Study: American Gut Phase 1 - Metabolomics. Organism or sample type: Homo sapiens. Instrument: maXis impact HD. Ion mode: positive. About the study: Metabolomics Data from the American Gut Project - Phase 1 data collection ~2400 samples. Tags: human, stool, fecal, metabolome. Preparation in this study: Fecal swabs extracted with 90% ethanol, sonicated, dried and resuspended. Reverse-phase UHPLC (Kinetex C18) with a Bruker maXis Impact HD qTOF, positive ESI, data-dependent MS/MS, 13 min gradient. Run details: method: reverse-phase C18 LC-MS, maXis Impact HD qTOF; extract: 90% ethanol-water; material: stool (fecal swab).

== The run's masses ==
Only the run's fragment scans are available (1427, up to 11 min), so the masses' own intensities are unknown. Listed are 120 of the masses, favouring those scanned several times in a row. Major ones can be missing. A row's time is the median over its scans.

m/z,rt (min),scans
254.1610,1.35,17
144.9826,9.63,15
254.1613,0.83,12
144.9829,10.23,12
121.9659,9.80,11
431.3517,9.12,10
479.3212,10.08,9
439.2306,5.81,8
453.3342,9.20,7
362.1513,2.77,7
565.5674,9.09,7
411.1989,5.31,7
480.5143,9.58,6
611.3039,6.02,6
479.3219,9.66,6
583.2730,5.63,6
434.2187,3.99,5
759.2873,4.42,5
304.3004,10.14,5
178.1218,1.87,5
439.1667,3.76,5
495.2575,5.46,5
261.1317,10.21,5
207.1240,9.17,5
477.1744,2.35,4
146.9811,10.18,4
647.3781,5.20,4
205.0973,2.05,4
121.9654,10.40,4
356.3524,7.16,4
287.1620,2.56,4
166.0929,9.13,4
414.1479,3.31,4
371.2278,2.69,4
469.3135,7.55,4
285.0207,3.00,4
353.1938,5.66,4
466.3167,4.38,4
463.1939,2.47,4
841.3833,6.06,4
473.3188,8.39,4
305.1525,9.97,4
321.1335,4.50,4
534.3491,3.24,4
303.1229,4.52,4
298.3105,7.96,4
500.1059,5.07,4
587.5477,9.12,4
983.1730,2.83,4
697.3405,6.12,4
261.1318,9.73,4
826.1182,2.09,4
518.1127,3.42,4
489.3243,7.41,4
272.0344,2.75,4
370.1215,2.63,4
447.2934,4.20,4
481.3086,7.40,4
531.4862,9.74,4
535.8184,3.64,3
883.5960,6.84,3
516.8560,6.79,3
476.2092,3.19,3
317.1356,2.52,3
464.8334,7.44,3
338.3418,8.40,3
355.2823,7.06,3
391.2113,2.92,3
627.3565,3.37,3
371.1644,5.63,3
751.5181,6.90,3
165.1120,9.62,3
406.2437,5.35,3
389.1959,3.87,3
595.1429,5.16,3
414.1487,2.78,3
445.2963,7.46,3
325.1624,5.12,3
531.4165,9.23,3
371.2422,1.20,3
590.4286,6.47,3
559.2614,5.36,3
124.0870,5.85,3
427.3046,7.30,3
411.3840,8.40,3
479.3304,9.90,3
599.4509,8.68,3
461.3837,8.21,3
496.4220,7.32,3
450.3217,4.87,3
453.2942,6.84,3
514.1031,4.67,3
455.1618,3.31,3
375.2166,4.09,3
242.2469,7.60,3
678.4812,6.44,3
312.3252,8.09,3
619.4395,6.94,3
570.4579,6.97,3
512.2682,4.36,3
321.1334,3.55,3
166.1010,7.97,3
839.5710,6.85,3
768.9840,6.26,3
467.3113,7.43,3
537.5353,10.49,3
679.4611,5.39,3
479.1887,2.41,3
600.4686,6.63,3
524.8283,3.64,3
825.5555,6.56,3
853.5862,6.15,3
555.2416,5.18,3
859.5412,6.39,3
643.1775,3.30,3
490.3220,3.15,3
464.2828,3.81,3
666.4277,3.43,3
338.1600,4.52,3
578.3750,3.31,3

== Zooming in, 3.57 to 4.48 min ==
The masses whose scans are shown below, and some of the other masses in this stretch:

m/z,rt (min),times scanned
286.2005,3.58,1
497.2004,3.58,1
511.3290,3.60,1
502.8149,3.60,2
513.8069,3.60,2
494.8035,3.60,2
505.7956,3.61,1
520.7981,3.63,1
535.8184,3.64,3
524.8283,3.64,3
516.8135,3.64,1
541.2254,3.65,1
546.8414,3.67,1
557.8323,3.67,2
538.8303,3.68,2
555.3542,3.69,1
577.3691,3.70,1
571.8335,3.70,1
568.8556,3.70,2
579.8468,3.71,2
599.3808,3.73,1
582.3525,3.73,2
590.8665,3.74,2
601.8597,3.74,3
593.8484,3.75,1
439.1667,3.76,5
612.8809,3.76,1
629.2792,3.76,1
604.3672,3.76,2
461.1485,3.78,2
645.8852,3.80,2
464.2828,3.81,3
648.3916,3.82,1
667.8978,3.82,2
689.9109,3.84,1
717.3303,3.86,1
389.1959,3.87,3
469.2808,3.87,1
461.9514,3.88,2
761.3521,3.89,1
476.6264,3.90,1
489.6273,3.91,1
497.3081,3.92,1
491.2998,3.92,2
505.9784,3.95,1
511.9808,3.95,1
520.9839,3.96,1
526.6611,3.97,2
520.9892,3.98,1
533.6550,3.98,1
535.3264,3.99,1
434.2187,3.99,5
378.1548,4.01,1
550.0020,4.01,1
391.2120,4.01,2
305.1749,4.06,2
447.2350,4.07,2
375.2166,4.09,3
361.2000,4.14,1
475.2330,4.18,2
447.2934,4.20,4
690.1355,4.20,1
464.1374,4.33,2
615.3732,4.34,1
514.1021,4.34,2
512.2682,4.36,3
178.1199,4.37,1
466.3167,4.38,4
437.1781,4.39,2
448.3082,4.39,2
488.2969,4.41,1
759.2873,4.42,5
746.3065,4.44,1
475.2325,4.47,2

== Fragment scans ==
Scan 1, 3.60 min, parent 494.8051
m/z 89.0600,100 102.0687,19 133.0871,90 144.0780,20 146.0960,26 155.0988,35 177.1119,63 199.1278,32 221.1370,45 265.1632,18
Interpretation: By mass alone: 146.0960 C10H12N+, 89.0600 C4H9O2+.

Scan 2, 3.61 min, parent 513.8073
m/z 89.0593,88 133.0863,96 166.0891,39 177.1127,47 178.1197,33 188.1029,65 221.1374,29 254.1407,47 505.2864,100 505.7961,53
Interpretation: By mass alone: 133.0863 C6H13O3+, 89.0593 C4H9O2+.

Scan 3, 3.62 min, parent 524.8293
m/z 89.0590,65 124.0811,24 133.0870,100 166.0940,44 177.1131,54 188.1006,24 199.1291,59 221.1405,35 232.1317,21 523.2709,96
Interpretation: By mass alone: 133.0870 C6H13O3+, 89.0590 C4H9O2+.

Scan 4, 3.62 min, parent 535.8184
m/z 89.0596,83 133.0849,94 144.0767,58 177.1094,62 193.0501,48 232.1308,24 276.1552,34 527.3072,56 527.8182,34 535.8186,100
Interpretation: By mass alone: 144.0767 C5H10N3O2+, 89.0596 C4H9O2+.

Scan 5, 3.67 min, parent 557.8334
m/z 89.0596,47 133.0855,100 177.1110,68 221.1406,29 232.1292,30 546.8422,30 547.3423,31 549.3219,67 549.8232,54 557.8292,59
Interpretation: By mass alone: 89.0596 C4H9O2+.

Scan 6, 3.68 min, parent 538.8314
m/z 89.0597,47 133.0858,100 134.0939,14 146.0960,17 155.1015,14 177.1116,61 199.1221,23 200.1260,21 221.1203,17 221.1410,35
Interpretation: By mass alone: 146.0960 C10H12N+, 89.0597 C4H9O2+.

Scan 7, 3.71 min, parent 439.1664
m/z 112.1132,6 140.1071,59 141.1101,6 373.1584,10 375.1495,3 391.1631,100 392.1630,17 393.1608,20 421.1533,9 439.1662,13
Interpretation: Losses from the precursor: CH2O2 to 393.1608, CH4S to 391.1631. Candidate ion formulas, none certain: C17H32N2O7PS+, score 0.24.

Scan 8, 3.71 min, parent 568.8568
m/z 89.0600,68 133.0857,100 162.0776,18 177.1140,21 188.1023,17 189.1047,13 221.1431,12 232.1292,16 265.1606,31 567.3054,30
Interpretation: By mass alone: 89.0600 C4H9O2+.

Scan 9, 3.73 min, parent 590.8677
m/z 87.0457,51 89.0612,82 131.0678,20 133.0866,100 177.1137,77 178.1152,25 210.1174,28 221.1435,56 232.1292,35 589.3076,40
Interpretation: By mass alone: 133.0866 C6H13O3+.

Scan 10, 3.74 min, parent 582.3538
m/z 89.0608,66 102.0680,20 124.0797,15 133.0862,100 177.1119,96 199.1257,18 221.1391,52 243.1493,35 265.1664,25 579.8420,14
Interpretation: No annotation.

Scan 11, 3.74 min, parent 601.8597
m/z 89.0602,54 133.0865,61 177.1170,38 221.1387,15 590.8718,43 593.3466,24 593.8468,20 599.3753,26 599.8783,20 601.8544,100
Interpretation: By mass alone: 133.0865 C6H13O3+, 89.0602 C4H9O2+.

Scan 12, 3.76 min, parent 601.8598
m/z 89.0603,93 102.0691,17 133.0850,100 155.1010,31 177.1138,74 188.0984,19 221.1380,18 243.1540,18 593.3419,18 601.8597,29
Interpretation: By mass alone: 89.0603 C4H9O2+.

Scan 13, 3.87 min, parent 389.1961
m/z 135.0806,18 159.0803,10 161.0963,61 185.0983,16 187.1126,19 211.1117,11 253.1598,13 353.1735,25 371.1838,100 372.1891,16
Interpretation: Likely formula C22H28O6 ([M+H]+, ion C22H29O6+).
Peak formulas, by exact mass:
- 371.1838 C22H27O5+ (H2O lost)
- 353.1735 C22H25O4+ (2 H2O lost)
- 253.1598 C18H21O+ (C4H8O5 lost)
- 211.1117 C15H15O+ (C7H14O5 lost)
- 187.1126 C13H15O+
- 161.0963 C11H13O+
- 159.0803 C11H11O+
- 135.0806 C9H11O+
Possible structures for C22H28O6 [M+H]+ (probability):
- 16% CC1CC2C(C(O)CC3(C)C2CCC3(O)C(=O)C(=O)O)C2(C)C=CC(=O)C=C12 (in silico)
- 84% something else

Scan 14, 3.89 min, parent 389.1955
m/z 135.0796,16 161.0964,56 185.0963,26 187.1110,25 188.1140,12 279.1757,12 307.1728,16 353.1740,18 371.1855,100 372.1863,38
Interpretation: Likely formula C22H28O6 ([M+H]+, ion C22H29O6+). Class: Steroids and steroid derivatives.
Peak formulas, by exact mass:
- 371.1855 C22H27O5+ (H2O lost)
- 353.1740 C22H25O4+ (2 H2O lost)
- 279.1757 C20H23O+ (C2H6O5 lost)
- 187.1110 C13H15O+
- 185.0963 C13H13O+
- 161.0964 C11H13O+
Possible structures for C22H28O6 [M+H]+ (probability):
- 16% CC1CC2C(C(O)CC3(C)C2CCC3(O)C(=O)C(=O)O)C2(C)C=CC(=O)C=C12 (in silico)
- 84% something else

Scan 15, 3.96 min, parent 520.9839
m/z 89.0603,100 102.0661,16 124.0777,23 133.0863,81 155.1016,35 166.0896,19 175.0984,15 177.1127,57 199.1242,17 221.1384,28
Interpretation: By mass alone: 133.0863 C6H13O3+, 102.0661 C3H8N3O+, 89.0603 C4H9O2+.

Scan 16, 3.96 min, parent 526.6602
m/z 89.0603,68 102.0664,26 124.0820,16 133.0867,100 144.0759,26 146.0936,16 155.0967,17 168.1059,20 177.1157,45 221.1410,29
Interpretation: By mass alone: 133.0867 C6H13O3+, 89.0603 C4H9O2+.

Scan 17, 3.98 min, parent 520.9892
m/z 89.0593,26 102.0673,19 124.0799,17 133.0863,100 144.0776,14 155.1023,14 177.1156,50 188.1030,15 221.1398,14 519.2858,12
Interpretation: By mass alone: 133.0863 C6H13O3+, 89.0593 C4H9O2+.

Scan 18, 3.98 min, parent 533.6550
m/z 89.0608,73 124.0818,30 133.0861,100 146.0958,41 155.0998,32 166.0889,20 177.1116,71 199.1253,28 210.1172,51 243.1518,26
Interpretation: By mass alone: 146.0958 C10H12N+, 89.0608 C4H9O2+.

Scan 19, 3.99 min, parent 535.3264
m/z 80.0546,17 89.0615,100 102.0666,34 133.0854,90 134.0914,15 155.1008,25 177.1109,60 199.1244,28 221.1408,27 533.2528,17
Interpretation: Not annotated.

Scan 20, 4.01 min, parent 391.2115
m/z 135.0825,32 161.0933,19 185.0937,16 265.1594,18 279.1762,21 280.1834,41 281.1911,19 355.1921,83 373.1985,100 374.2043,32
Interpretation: Ion formula probably C22H31O6+. A better scan would help confirm this.

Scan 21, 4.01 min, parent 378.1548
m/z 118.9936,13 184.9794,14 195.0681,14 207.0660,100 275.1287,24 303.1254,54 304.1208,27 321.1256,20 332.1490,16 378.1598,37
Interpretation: Likely formula C19H23NO7 ([M+H]+, ion C19H24NO7+).
Peak formulas, by exact mass:
- 378.1598 C19H24NO7+ precursor
- 332.1490 C18H22NO5+ (CH2O2 lost)
- 275.1287 C16H19O4+ (C3H5NO3 lost)
- 207.0660 C11H11O4+ (C8H13NO3 lost)
- 195.0681 C13H9NO+•
Possible structures (probability):
- 31% COc1c(C)c2c(c(O)c1CC=C(C)CCC(=O)NCC(=O)O)C(=O)OC2 as [M+H]+
- 22% COc1c(C)c2c(c(OC(C)=O)c1CC=C(C)CCC(=O)NO)C(=O)OC2 as [M+H]+
- 7% COc1c(C)c2c(c(O)c1CC=C(C)C1CC(=O)OC(=O)C1)C(=O)OC2 as [M+NH4]+
- 40% something else

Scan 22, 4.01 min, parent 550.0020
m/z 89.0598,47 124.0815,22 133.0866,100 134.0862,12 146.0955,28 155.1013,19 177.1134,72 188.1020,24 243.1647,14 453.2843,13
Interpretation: By mass alone: 133.0866 C6H13O3+, 89.0598 C4H9O2+.

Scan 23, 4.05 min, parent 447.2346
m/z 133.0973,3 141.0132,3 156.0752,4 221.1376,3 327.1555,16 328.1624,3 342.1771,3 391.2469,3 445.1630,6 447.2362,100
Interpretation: Tentatively pravastatin, CCC(C)C(=O)OC1CC(O)C=C2C=CC(C)C(CCC(O)CC(O)CC(=O)O)C21 (C23H36O7, [M+Na]+).

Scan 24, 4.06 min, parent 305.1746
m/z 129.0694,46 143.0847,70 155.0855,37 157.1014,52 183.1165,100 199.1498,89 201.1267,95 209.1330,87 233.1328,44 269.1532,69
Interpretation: Likely formula C18H24O4 ([M+H]+, ion C18H25O4+).
Peak formulas, by exact mass:
- 269.1532 C18H21O2+ (2 H2O lost)
- 233.1328 C18H17+
- 209.1330 C16H17+
- 201.1267 C14H17O+ (C4H8O3 lost)
- 183.1165 C14H15+ (C4H10O4 lost)
- 157.1014 C12H13+ (C6H12O4 lost)
- 155.0855 C12H11+ (C6H14O4 lost)
- 129.0694 C10H9+ (C8H16O4 lost)

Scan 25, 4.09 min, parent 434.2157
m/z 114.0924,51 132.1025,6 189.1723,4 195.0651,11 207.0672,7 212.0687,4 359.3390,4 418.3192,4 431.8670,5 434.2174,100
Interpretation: Tentatively mycophenolate mofetil, COc1c(C)c2c(c(O)c1CC=C(C)CCC(=O)OCCN1CCOCC1)C(=O)OC2 (C23H31NO7, [M+H]+).
Peak formulas, by exact mass:
- 434.2174 C23H32NO7+ precursor
- 207.0672 C14H9NO+•
- 195.0651 C10H11O4+
- 132.1025 C6H14NO2+
- 114.0924 C6H12NO+
Possible structures for C23H31NO7 [M+H]+ (probability):
- 58% mycophenolate mofetil, COc1c(C)c2c(c(O)c1CC=C(C)CCC(=O)OCCN1CCOCC1)C(=O)OC2
- 5% COc1c(C)c2c(c(O)c1CC=C(C)CCC(=O)OCCN1CCOCC1)C(=O)CO2
- 4% COc1c(O)c2c(c(C)c1CC=C(C)CCC(=O)OCCN1CCOCC1)COC2=O
- 3% COc1c(C)c2c(c(O)c1CC=C(C)CCC(=O)OC(C)N1CCOCC1)C(=O)OC2
- 30% something else

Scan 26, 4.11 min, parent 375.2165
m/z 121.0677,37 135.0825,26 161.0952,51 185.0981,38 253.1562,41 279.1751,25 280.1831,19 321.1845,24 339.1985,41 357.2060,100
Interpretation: Tentatively methylprednisolone, CC1CC2C(C(O)CC3(C)C2CCC3(O)C(=O)CO)C2(C)C=CC(=O)C=C12 (C22H30O5, [M+H]+).

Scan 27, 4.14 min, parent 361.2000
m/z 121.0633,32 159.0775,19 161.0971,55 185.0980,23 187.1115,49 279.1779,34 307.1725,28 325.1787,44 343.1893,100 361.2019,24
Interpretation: Likely formula C21H28O5 ([M+H]+, ion C21H29O5+).

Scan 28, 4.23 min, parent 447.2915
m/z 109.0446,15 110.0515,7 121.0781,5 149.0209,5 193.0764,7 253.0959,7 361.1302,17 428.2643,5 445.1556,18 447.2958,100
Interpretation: Ion formula probably C21H44NaO8+. This ion alone may not settle the call.

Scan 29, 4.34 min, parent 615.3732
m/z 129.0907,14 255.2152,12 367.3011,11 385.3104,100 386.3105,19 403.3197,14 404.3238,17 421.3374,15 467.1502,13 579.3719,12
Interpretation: Likely formula C32H54O11 ([M+H]+, ion C32H55O11+). A better scan would help confirm this.
Peak formulas, by exact mass:
- 403.3197 C26H43O3+
- 385.3104 C26H41O2+
- 129.0907 C7H13O2+

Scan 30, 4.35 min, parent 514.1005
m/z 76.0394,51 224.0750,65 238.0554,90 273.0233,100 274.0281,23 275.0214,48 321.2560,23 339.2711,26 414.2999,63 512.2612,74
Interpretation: By mass alone: 76.0394 C2H6NO2+.

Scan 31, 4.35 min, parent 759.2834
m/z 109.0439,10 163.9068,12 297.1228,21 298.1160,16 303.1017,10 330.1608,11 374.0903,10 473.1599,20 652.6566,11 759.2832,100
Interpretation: Likely formula C39H42N4O12 ([M+H]+, ion C39H43N4O12+). Class: Tetrapyrroles and derivatives. A better scan would help confirm this.
Peak formulas, by exact mass:
- 759.2832 C39H43N4O12+ precursor
- 330.1608 C21H20N3O+
- 303.1017 C20H15O3+
- 298.1160 C13H18N2O6+•
- 297.1228 C17H17N2O3+

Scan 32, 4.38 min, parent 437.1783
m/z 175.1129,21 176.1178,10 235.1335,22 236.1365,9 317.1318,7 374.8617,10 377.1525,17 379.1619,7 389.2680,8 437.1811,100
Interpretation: Ion formula probably C20H30NaO9+.

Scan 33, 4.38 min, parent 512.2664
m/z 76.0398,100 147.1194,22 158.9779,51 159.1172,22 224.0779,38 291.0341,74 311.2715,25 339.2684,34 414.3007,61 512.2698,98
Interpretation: Ion formula probably C26H42NO7S+. A better scan would help confirm this.
Peak formulas, by exact mass:
- 512.2698 C26H42NO7S+ precursor
- 414.3007 C26H40NO3+ (H2O4S lost)
- 339.2684 C24H35O+ (C2H7NO6S lost)
- 224.0779 C7H14NO7+
- 159.1172 C12H15+
- 76.0398 C2H6NO2+
Possible structures (probability):
- 10% CC(CCC(=O)NCC(=O)O)C1CCC2C3CC=C4CC(OS(=O)(=O)O)CCC4(C)C3CCC12C as [M+H]+
- 9% CC(CCC(=O)NCC(=O)O)C1CCC2C3C(O)CC4CC(OS(=O)(=O)O)CCC4(C)C3CCC12C as [M+H-H2O]+
- 3% glycodeoxycholic acid 3-sulfate, CC(CCC(=O)NCC(=O)O)C1CCC2C3CCC4CC(OS(=O)(=O)O)CCC4(C)C3CC(O)C12C as [M+H-H2O]+
- 78% something else

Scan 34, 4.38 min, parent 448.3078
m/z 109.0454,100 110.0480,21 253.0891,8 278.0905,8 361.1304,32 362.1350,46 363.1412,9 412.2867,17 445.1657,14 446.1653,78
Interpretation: Composition C26H42NO5+; not identified further. A better scan would help confirm this. Some main peaks are unassigned, so the spectrum may be mixed.

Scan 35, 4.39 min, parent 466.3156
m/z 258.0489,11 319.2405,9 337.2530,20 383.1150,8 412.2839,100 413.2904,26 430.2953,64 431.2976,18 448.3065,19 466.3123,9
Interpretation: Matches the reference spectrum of glycocholic acid. Formula C26H43NO6, ion [M+H]+, structure CC(CCC(=O)NCC(=O)O)C1CCC2C3C(O)CC4CC(O)CCC4(C)C3CC(O)C12C. (Steroids and steroid derivatives).
Peak formulas, by exact mass:
- 466.3123 C26H44NO6+ precursor
- 448.3065 C26H42NO5+ (H2O lost)
- 430.2953 C26H40NO4+ (2 H2O lost)
- 413.2904 C23H41O6+ (C3H3N lost)
- 412.2839 C26H38NO3+ (3 H2O lost)
- 337.2530 C24H33O+

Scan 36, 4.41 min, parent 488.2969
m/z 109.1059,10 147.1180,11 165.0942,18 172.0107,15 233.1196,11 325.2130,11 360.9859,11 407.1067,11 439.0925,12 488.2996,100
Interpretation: Elutes with scan 35, and together they fit one molecule, C26H43NO6, as [M+H]+ there and [M+Na]+ here. That would make the ion C26H43NNaO6+.

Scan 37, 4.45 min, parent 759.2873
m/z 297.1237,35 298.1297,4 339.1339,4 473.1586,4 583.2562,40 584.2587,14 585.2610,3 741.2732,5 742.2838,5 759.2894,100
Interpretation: Likely formula C39H42N4O12 ([M+H]+, ion C39H43N4O12+).
Peak formulas, by exact mass:
- 759.2894 C39H43N4O12+ precursor
- 742.2838 C39H42N4O11+•
- 583.2562 C33H35N4O6+ (C6H8O6 lost)
- 339.1339 C19H19N2O4+
- 297.1237 C17H17N2O3+

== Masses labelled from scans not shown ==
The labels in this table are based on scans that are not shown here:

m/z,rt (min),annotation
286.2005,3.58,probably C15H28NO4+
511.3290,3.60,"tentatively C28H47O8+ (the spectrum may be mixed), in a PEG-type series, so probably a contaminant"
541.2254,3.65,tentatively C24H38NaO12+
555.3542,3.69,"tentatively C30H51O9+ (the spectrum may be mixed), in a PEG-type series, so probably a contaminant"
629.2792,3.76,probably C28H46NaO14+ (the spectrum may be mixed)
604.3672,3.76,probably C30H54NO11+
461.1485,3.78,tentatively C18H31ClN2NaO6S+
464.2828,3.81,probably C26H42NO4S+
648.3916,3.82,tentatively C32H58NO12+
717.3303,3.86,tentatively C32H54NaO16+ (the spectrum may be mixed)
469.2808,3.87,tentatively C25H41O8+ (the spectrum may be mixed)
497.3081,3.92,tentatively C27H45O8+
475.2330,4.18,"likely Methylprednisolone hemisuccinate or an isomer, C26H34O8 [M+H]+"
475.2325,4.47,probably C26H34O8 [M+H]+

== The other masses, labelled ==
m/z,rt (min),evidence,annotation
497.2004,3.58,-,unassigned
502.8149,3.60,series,"probably an ethoxylated polymer, in a series with steps of C2H4O"
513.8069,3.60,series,"probably an ethoxylated polymer, in a series with steps of C2H4O"
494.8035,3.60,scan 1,unassigned
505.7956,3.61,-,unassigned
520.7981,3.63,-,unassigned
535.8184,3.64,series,"probably an ethoxylated polymer, in a series with steps of C2H4O"
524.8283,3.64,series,"probably an ethoxylated polymer, in a series with steps of C2H4O"
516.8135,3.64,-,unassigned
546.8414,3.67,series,"probably an ethoxylated polymer, in a series with steps of C2H4O"
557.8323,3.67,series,"probably an ethoxylated polymer, in a series with steps of C2H4O"
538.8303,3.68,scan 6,unassigned
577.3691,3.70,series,"probably an ethoxylated polymer, in a series with steps of C2H4O"
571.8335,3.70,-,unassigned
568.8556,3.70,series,"probably an ethoxylated polymer, in a series with steps of C2H4O"
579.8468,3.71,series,"probably an ethoxylated polymer, in a series with steps of C2H4O"
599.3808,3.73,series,"probably an ethoxylated polymer, in a series with steps of C2H4O"
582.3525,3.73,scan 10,unassigned
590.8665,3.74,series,"probably an ethoxylated polymer, in a series with steps of C2H4O"
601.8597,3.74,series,"probably an ethoxylated polymer, in a series with steps of C2H4O"
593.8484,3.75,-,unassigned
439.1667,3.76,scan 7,unassigned
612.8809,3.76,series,"probably an ethoxylated polymer, in a series with steps of C2H4O"
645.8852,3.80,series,"probably an ethoxylated polymer, in a series with steps of C2H4O"
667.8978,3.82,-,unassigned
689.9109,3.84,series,"probably an ethoxylated polymer, in a series with steps of C2H4O"
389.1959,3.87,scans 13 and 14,probably C22H28O6 [M+H]+
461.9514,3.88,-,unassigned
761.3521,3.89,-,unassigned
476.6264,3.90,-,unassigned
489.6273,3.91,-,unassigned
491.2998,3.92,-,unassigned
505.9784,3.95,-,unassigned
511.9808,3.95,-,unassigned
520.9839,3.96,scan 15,unassigned
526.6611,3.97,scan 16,unassigned
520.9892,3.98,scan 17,unassigned
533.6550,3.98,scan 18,unassigned
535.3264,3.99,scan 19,unassigned
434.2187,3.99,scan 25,"tentatively mycophenolate mofetil, C23H31NO7 [M+H]+"
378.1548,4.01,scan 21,probably C19H23NO7 [M+H]+
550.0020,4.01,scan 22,unassigned
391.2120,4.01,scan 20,tentatively C22H31O6+
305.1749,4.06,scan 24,probably C18H24O4 [M+H]+
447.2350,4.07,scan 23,"tentatively pravastatin, C23H36O7 [M+Na]+"
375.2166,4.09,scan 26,"tentatively methylprednisolone, C22H30O5 [M+H]+"
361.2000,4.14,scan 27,probably C21H28O5 [M+H]+
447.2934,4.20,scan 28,tentatively C21H44NaO8+
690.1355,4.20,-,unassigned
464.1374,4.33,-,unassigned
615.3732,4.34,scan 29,probably C32H54O11 [M+H]+
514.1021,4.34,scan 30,unassigned
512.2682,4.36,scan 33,tentatively C26H42NO7S+
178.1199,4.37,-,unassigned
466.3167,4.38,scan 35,"putatively glycocholic acid, C26H43NO6 [M+H]+"
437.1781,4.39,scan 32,tentatively C20H30NaO9+
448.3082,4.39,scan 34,probably C26H42NO5+ (the spectrum may be mixed)
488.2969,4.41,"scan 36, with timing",probably [M+Na]+ of the molecule that gives 466.3167 (putatively glycocholic acid)
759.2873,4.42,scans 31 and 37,probably C39H42N4O12 [M+H]+
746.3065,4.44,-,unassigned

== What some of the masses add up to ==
- At 4.38 min, 2 masses probably come from one molecule, putatively glycocholic acid (C26H43NO6): 466.3167 [M+H]+ and 488.2969 [M+Na]+.